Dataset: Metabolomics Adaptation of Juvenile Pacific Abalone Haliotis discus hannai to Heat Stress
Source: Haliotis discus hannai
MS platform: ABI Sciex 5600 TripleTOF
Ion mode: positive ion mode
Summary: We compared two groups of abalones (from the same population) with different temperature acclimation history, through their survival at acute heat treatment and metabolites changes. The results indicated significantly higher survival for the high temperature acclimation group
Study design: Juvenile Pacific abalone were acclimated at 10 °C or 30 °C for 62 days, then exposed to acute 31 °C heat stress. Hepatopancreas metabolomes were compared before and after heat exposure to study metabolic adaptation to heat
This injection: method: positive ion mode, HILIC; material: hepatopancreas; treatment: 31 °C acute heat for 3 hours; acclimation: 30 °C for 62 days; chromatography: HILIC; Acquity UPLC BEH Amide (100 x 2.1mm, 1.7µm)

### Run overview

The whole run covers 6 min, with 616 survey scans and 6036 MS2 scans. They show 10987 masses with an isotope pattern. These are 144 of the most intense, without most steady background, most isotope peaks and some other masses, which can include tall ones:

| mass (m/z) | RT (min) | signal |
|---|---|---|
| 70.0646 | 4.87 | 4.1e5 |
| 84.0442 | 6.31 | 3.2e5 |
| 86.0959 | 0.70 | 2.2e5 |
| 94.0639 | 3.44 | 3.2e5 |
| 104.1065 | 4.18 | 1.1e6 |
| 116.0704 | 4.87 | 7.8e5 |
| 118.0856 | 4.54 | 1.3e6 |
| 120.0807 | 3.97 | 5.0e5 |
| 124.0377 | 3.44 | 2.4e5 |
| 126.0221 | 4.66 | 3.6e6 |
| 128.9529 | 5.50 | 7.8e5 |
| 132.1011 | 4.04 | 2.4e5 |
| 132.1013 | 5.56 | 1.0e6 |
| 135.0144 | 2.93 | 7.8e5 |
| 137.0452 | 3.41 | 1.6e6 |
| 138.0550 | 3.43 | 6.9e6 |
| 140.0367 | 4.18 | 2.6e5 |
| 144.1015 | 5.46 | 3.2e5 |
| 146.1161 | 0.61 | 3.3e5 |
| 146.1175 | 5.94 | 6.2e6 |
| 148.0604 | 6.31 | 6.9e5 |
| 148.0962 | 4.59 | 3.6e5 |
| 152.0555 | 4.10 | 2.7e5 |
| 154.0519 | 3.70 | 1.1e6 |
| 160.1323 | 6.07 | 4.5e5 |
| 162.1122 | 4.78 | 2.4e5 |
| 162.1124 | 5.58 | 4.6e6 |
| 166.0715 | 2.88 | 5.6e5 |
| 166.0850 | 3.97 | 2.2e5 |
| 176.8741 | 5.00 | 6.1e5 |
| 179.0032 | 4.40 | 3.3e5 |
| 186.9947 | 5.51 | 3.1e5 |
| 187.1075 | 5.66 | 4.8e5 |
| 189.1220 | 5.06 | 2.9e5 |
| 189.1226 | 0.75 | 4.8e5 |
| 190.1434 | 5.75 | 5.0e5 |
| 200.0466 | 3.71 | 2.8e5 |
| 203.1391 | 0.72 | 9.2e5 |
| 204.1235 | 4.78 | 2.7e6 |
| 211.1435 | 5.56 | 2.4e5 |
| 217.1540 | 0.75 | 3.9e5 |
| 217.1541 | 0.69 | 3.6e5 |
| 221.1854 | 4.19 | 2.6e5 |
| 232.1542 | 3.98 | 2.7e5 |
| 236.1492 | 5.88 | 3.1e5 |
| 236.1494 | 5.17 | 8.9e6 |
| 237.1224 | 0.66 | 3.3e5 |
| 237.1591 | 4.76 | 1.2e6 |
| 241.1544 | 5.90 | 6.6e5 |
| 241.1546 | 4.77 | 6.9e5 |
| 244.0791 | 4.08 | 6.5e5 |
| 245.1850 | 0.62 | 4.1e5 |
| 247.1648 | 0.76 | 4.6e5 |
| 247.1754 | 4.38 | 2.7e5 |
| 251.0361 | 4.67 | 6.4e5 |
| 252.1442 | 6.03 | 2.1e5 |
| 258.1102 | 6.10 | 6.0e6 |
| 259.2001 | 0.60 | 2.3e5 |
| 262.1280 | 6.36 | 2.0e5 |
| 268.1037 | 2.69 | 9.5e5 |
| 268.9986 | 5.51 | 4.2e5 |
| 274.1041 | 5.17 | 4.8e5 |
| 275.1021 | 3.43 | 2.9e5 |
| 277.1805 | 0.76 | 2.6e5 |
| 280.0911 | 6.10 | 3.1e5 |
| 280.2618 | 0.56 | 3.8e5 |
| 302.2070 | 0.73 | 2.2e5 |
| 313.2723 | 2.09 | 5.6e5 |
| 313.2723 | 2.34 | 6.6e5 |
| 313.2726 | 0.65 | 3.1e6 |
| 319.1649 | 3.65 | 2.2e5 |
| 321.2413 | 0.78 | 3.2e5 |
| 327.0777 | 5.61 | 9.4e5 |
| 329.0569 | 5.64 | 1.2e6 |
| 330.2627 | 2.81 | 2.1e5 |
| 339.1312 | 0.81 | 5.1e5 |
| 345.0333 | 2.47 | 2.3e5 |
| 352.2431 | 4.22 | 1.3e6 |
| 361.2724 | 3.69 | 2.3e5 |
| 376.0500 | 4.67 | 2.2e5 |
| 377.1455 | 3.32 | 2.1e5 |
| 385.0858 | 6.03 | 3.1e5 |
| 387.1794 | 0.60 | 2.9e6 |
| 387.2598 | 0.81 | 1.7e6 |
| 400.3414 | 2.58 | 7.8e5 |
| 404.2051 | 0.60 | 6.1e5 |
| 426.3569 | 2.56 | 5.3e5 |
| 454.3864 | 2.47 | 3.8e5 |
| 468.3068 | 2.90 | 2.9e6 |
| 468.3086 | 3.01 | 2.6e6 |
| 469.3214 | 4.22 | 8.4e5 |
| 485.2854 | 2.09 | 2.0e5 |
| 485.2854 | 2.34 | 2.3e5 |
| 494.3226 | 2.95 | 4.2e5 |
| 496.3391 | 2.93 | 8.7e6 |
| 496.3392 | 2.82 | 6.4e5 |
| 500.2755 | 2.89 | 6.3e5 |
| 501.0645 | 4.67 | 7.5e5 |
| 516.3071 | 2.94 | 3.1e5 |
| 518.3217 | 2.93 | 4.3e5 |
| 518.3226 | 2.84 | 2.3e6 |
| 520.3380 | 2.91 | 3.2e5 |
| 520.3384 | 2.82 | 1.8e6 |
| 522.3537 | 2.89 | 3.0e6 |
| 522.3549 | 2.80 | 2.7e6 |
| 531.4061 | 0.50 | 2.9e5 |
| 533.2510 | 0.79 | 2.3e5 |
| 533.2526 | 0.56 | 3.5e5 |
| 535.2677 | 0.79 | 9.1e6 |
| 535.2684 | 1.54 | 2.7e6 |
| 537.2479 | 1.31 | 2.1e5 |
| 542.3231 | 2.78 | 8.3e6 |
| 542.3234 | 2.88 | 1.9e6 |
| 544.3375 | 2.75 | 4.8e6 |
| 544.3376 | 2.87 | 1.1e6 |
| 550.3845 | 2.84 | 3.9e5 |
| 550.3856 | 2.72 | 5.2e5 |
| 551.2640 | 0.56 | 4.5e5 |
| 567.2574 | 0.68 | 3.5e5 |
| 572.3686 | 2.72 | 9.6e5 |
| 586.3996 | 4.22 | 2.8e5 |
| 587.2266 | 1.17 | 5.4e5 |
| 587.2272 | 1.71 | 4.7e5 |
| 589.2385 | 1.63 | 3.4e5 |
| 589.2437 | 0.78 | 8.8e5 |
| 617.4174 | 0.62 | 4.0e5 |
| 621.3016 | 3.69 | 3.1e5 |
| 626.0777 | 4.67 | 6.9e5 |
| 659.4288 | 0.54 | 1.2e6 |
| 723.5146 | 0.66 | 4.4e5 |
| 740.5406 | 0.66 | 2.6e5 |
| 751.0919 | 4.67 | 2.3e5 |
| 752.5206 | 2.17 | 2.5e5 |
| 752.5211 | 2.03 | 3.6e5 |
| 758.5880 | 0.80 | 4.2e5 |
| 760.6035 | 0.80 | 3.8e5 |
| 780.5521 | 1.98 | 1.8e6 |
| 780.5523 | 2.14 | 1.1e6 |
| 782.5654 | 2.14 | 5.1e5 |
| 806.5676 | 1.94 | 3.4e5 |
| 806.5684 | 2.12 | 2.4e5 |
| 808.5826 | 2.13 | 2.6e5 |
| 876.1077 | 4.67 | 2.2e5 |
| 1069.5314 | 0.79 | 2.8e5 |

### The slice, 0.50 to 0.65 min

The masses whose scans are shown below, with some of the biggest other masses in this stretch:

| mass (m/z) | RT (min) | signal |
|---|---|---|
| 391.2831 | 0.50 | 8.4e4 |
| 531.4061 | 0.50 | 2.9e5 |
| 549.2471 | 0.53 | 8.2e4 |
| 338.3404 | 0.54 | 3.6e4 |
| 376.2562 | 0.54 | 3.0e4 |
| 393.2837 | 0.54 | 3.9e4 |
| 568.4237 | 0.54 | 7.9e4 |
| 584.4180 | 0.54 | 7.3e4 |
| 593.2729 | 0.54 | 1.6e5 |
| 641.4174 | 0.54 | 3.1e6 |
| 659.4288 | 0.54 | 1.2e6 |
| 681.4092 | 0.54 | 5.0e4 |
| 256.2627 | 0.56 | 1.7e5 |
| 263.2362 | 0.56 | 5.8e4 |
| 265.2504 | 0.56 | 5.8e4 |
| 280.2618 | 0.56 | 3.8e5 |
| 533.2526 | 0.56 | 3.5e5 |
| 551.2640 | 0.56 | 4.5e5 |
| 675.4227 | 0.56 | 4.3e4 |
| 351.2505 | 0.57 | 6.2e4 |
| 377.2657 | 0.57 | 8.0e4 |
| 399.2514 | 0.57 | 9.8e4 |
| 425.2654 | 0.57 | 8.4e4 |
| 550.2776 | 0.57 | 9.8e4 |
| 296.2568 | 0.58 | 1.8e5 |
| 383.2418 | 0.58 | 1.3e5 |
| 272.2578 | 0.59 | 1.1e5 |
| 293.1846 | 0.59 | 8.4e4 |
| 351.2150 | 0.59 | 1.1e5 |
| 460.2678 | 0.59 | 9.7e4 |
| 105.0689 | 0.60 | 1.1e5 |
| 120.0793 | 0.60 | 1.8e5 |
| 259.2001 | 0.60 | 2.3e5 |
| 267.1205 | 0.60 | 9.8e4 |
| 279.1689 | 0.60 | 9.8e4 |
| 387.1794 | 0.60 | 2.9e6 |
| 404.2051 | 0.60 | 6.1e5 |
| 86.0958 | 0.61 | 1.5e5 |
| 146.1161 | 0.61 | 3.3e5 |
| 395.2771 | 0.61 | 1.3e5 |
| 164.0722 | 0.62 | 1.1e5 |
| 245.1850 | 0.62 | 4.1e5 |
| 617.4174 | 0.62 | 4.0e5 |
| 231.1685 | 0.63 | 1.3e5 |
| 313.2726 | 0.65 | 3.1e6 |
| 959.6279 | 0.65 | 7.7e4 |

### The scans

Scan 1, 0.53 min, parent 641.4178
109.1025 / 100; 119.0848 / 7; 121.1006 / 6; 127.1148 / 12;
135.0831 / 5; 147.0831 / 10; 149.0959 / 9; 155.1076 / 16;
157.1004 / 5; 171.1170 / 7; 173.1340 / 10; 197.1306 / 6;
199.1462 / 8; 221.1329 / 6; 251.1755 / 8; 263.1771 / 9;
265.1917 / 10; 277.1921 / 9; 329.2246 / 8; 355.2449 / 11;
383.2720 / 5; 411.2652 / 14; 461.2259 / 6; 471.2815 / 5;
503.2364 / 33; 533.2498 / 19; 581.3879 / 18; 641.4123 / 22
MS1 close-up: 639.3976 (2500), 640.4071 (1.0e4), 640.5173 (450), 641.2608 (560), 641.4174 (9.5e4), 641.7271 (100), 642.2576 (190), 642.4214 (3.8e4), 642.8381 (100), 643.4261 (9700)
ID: [M+H-H2O]+ of C42H58O6; best candidate, uncertain: Fucoxanthin, CC(=O)OC1CC(C)(C)C(=C=CC(C)=CC=CC(C)=CC=CC=C(C)C=CC=C(C)C(=O)CC23OC2(C)CC(O)CC3(C)C)C(C)(O)C1.
Peak assignments:
109.1025 C8H13+
121.1006 C9H13+
147.0831 C10H11O+
149.0959 C10H13O+
155.1076 C9H15O2+
171.1170 C13H15+
173.1340 C13H17+
221.1329 C17H17+
355.2449 C27H31+
Structure candidates for C42H58O6 [M+H-H2O]+, most likely first:
Fucoxanthin, CC(=O)OC1CC(C)(C)C(=C=CC(C)=CC=CC(C)=CC=CC=C(C)C=CC=C(C)C(=O)CC23OC2(C)CC(O)CC3(C)C)C(C)(O)C1 0.58
none of these 0.42

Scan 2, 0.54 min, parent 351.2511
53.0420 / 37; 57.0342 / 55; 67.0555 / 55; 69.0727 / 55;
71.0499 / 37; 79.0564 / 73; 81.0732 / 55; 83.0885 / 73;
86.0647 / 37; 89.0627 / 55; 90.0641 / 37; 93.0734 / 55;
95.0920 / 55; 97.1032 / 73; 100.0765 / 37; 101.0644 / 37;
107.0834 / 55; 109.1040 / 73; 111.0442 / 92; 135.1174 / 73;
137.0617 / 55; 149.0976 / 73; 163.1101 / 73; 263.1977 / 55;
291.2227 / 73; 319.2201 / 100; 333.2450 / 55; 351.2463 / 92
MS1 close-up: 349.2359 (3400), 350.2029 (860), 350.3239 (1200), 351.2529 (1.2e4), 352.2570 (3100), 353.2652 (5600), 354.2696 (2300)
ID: Neutral losses: H2O to 333.2450. Small ions: 97.1032 C7H13+, 79.0564 C6H7+, 67.0555 C5H7+, 57.0342 C3H5O+.

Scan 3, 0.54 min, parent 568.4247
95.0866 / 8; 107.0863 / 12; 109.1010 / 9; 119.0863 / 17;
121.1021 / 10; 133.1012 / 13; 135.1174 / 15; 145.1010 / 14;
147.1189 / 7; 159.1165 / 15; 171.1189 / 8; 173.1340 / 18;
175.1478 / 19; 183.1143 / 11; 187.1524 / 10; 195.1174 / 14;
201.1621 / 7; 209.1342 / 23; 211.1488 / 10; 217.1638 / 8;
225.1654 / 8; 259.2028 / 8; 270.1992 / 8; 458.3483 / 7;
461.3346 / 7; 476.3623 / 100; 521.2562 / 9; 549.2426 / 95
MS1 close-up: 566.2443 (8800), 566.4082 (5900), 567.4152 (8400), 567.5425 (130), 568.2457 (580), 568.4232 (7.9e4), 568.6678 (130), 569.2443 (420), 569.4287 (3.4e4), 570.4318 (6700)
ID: Small ions: 171.1189 C13H15+, 147.1189 C11H15+, 121.1021 C9H13+, 95.0866 C7H11+.

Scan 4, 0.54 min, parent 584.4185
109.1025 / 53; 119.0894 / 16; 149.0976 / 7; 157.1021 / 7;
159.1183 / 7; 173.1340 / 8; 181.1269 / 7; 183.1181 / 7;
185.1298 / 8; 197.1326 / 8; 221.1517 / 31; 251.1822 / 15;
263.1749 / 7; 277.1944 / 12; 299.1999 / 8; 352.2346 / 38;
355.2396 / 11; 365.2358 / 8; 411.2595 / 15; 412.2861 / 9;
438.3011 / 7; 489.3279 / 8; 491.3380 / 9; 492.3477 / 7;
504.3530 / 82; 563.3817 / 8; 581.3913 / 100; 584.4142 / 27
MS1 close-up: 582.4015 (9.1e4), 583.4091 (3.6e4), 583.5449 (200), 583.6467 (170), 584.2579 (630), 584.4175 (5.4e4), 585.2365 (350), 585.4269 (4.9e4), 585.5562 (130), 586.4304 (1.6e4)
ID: Small ions: 159.1183 C12H15+, 109.1025 C8H13+.

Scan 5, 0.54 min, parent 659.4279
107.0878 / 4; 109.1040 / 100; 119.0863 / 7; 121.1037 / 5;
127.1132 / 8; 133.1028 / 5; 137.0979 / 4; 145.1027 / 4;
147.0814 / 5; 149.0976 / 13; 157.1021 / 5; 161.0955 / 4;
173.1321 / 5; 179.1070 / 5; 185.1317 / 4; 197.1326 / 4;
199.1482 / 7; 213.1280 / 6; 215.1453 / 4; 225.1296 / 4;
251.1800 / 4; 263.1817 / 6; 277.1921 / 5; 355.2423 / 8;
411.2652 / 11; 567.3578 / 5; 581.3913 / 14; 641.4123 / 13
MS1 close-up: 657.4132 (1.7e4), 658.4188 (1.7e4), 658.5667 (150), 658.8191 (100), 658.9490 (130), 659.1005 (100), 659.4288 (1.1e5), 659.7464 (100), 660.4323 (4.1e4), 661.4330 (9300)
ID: Elutes with scan 1, and together they fit one molecule, C42H58O6, as [M+H-H2O]+ there and [M+H]+ here. The ion is then C42H59O6+.

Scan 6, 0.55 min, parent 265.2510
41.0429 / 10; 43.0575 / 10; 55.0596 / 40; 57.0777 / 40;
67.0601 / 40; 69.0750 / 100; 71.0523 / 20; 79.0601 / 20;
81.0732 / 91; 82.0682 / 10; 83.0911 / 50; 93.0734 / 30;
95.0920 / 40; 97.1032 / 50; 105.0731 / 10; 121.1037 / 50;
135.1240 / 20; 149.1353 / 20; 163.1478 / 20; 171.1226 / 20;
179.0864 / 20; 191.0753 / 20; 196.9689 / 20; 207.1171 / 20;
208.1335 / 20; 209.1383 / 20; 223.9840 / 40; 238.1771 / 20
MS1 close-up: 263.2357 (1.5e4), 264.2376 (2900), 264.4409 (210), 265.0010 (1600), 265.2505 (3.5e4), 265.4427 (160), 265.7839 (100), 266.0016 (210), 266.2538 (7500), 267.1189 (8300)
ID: Ion formula probably C18H33O+. Some main peaks are unassigned, so the spectrum may be mixed.

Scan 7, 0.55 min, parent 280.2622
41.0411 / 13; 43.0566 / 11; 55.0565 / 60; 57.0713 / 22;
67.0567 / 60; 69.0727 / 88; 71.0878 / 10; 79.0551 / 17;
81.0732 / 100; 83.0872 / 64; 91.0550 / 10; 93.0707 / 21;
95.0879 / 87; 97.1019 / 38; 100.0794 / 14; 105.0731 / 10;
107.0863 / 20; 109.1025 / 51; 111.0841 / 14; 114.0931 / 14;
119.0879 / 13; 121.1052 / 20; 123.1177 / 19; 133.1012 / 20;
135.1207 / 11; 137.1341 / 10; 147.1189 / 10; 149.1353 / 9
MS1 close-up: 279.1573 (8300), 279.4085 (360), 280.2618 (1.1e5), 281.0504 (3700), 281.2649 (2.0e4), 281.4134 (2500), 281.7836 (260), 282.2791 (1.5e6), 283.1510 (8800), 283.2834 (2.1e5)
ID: Ion formula C18H34NO+; adduct and structure open. Another ion of the same compound would help confirm this. Some main peaks are unassigned, so the spectrum may be mixed.

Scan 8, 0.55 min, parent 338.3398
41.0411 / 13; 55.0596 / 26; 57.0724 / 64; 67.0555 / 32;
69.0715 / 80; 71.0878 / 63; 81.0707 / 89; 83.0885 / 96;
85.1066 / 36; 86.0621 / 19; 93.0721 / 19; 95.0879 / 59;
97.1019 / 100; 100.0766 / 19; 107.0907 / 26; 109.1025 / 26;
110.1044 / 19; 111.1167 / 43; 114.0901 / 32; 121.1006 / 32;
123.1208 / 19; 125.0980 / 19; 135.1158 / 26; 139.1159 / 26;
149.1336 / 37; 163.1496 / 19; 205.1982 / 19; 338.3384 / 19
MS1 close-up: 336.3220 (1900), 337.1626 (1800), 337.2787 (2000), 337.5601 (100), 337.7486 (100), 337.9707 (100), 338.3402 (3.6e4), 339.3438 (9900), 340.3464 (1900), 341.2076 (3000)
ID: Small ions: 111.1167 C8H15+, 109.1025 C8H13+, 97.1019 C7H13+, 93.0721 C7H9+, 86.0621 C4H8NO+, 81.0707 C6H9+, 69.0715 C5H9+, 67.0555 C5H7+.

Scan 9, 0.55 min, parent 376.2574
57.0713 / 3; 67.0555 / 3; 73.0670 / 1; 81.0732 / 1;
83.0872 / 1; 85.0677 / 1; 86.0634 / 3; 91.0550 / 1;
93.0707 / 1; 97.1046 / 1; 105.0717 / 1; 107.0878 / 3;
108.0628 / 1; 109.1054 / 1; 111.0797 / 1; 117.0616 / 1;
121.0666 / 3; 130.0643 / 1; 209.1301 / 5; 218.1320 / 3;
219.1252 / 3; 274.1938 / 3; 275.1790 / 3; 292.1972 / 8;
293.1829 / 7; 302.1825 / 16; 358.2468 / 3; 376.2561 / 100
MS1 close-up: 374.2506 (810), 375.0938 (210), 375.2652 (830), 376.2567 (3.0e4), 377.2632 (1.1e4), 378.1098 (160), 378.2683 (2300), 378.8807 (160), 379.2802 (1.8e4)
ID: Ion formula probably C23H35O4+. The selected precursor is its M+1 isotope peak.

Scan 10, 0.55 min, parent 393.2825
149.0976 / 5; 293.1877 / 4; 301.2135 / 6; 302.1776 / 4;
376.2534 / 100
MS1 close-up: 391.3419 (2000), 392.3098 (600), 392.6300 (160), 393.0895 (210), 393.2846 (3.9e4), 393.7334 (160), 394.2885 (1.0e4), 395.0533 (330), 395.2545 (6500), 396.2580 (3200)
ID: Tentative formulas, best first: C21H37N4O3+ 0.59. The first would be C21H36N4O3 as [M+H]+.

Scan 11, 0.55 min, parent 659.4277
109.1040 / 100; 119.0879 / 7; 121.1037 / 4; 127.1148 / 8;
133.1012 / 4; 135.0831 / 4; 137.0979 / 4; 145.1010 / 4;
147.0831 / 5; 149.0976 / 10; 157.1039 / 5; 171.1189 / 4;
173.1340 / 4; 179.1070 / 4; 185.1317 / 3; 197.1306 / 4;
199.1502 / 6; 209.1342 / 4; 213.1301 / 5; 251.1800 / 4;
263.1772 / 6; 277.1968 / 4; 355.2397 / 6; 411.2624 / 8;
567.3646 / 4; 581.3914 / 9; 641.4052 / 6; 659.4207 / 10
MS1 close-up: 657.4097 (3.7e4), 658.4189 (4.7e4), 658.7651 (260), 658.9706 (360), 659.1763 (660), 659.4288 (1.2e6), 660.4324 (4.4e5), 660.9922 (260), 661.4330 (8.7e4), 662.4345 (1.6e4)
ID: Elutes with scan 1, and together they fit one molecule, C42H58O6, as [M+H-H2O]+ there and [M+H]+ here. So this ion is probably C42H59O6+.

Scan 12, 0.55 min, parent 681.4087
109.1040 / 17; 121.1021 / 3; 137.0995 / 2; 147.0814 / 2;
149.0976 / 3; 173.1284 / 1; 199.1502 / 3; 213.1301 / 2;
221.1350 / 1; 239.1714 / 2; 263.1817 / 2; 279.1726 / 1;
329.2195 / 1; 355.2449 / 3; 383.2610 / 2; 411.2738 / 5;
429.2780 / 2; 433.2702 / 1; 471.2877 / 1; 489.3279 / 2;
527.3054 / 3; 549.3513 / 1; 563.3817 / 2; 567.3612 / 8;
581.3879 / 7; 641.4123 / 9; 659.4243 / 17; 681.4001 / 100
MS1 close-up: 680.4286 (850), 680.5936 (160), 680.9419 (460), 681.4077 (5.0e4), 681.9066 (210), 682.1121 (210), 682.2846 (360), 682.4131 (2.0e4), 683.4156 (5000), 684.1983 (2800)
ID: Comes out with scan 1, and together they fit one molecule, C42H58O6, as [M+H-H2O]+ there and [M+Na]+ here. From this scan alone: Small ions: 121.1021 C9H13+.

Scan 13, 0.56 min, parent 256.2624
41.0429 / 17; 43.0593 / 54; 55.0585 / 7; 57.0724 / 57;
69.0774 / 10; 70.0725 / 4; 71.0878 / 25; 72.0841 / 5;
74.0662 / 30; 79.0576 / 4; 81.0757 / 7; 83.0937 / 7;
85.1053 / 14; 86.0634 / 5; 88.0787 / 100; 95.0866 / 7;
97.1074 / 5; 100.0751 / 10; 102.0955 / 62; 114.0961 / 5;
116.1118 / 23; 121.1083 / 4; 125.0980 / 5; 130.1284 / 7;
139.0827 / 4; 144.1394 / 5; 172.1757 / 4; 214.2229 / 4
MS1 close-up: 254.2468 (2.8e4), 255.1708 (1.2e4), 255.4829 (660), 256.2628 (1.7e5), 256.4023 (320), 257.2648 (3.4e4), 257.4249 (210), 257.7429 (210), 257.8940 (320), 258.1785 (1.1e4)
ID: Ion formula C16H34NO+; adduct and structure open. Some main peaks are unassigned, so the spectrum may be mixed.

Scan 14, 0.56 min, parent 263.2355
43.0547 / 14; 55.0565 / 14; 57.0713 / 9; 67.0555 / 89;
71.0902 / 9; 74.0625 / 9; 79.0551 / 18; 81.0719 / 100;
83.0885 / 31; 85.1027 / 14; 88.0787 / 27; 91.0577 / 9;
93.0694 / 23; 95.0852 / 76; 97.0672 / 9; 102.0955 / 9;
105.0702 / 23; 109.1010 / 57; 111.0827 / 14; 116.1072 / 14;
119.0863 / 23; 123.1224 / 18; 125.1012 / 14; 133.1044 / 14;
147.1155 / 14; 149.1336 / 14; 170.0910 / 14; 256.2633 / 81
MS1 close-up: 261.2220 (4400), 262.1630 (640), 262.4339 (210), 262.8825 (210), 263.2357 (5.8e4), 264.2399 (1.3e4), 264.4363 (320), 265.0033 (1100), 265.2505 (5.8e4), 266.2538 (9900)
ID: Ion formula C18H31O+; adduct and structure open.
Peak assignments:
43.0547 C3H7+
57.0713 C4H9+
67.0555 C5H7+
79.0551 C6H7+
81.0719 C6H9+
85.1027 C6H13+
93.0694 C7H9+
95.0852 C7H11+
105.0702 C8H9+
109.1010 C8H13+
111.0827 C7H11O+
119.0863 C9H11+
149.1336 C11H17+

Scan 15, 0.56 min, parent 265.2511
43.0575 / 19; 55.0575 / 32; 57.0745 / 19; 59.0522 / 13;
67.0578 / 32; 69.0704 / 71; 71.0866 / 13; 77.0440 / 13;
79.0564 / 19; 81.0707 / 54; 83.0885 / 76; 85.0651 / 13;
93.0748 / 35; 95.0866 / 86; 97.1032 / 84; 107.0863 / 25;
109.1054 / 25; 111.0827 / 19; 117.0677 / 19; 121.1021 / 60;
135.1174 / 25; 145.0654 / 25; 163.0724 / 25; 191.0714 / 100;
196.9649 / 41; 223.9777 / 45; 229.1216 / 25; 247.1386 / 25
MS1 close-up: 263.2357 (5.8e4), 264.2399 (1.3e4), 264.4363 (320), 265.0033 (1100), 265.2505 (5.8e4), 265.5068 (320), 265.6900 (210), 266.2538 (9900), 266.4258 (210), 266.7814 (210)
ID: Ion formula C18H33O+; adduct and structure open. Some main peaks are unassigned, so the spectrum may be mixed.

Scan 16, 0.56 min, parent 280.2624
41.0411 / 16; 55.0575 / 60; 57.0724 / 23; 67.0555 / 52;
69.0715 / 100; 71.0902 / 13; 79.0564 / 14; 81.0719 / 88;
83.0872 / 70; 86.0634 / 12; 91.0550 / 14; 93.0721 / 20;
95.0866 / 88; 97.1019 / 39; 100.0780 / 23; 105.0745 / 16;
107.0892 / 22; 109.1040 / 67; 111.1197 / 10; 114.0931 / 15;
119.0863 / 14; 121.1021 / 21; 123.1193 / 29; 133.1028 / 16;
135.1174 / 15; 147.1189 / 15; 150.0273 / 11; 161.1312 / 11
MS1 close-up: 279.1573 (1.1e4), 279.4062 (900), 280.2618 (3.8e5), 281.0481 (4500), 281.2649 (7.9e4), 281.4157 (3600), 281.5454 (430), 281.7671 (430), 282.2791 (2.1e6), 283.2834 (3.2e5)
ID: A weak lead: FA 18:2 amide, C18H33NO, [M+H]+.
Peak assignments:
67.0555 C5H7+
69.0715 C5H9+
79.0564 C6H7+
81.0719 C6H9+
83.0872 C6H11+
91.0550 C7H7+
93.0721 C7H9+
95.0866 C7H11+
97.1019 C7H13+
100.0780 C5H10NO+
114.0931 C6H12NO+
119.0863 C9H11+
121.1021 C9H13+
123.1193 C9H15+
133.1028 C10H13+
135.1174 C10H15+
147.1189 C11H15+

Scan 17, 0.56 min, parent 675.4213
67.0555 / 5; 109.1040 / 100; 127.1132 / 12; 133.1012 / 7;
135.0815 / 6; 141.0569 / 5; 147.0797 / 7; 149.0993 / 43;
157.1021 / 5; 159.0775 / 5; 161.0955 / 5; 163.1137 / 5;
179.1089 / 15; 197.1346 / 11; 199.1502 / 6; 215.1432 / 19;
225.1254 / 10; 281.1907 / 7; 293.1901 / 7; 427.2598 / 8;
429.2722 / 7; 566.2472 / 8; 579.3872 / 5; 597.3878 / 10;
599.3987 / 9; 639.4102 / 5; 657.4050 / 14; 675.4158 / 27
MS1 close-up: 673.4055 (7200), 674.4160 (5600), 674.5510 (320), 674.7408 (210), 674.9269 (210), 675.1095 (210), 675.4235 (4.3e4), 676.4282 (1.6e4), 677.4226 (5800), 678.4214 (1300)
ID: Likely formula C42H58O7 ([M+H]+, ion C42H59O7+). Some main peaks are unassigned, so the spectrum may be mixed.

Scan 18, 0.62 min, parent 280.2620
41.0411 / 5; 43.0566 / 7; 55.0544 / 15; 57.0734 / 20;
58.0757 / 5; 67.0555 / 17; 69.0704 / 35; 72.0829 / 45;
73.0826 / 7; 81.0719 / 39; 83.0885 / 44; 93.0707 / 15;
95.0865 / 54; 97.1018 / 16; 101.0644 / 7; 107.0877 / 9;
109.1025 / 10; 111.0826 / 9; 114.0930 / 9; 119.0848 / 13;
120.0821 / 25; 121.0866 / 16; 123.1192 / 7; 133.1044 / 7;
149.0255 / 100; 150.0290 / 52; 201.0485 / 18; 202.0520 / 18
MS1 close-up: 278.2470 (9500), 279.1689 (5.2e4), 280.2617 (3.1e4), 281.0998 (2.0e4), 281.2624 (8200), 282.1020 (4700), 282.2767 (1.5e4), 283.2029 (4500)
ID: Ion formula probably C18H34NO+.

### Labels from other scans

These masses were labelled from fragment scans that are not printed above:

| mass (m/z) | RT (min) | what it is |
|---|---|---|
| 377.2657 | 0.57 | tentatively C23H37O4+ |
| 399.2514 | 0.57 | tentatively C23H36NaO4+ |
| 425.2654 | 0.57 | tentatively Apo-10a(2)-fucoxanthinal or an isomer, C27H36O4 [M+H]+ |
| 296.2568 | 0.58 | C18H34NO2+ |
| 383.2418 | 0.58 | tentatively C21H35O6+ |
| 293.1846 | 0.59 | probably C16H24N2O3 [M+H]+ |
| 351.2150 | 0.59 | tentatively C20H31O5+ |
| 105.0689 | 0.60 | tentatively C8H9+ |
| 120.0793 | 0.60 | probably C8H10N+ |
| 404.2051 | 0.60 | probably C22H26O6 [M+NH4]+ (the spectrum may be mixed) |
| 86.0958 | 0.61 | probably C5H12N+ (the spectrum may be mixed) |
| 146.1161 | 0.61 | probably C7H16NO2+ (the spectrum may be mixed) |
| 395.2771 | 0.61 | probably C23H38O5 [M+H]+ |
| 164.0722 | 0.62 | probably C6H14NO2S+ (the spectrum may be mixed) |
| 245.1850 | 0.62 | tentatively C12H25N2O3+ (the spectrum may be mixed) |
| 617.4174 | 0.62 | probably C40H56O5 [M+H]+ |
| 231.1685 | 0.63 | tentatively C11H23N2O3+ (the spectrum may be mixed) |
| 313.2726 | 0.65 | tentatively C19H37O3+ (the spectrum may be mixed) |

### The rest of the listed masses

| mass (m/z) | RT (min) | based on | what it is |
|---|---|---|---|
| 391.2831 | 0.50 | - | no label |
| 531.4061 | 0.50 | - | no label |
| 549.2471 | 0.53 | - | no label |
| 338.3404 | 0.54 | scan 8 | no label |
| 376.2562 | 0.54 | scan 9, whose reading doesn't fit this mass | no label |
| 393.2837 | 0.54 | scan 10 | no label |
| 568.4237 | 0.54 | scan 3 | no label |
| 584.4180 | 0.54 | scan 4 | no label |
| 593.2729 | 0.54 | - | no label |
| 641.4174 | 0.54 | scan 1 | tentatively Fucoxanthin, C42H58O6 [M+H-H2O]+ |
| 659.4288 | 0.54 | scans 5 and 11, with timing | probably [M+H]+ of the molecule that gives 641.4174 (tentatively Fucoxanthin) |
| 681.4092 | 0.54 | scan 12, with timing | probably [M+Na]+ of the molecule that gives 641.4174 (tentatively Fucoxanthin) |
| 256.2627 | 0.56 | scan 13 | probably C16H34NO+ (the spectrum may be mixed) |
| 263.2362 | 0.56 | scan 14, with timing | probably [M+H-NH3]+ of the molecule that gives 280.2618 (tentatively FA 18:2 amide) |
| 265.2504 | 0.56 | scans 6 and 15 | tentatively C18H33O+ (the spectrum may be mixed) |
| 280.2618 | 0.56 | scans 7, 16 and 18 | tentatively FA 18:2 amide, C18H33NO [M+H]+ |
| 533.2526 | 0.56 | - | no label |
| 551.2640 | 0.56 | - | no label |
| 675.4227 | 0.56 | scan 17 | probably C42H58O7 [M+H]+ (the spectrum may be mixed) |
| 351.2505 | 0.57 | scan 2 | no label |
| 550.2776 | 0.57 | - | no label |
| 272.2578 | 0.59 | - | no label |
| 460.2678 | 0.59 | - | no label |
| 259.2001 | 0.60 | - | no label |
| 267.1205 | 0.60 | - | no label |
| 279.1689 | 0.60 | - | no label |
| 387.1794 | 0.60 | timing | probably [M+H]+ of the molecule that gives 404.2051 (C22H26O6) |
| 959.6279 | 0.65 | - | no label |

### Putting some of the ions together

- At 0.54 min, 3 masses probably come from one molecule, tentatively Fucoxanthin (C42H58O6): 641.4174 [M+H-H2O]+, 659.4288 [M+H]+ and 681.4092 [M+Na]+.
- At 0.56 min, 2 masses probably come from one molecule, tentatively FA 18:2 amide (C18H33NO): 280.2618 [M+H]+ and 263.2362 [M+H-NH3]+.
- At 0.60 min, 2 masses probably come from one molecule, C22H26O6: 404.2051 [M+NH4]+ and 387.1794 [M+H]+.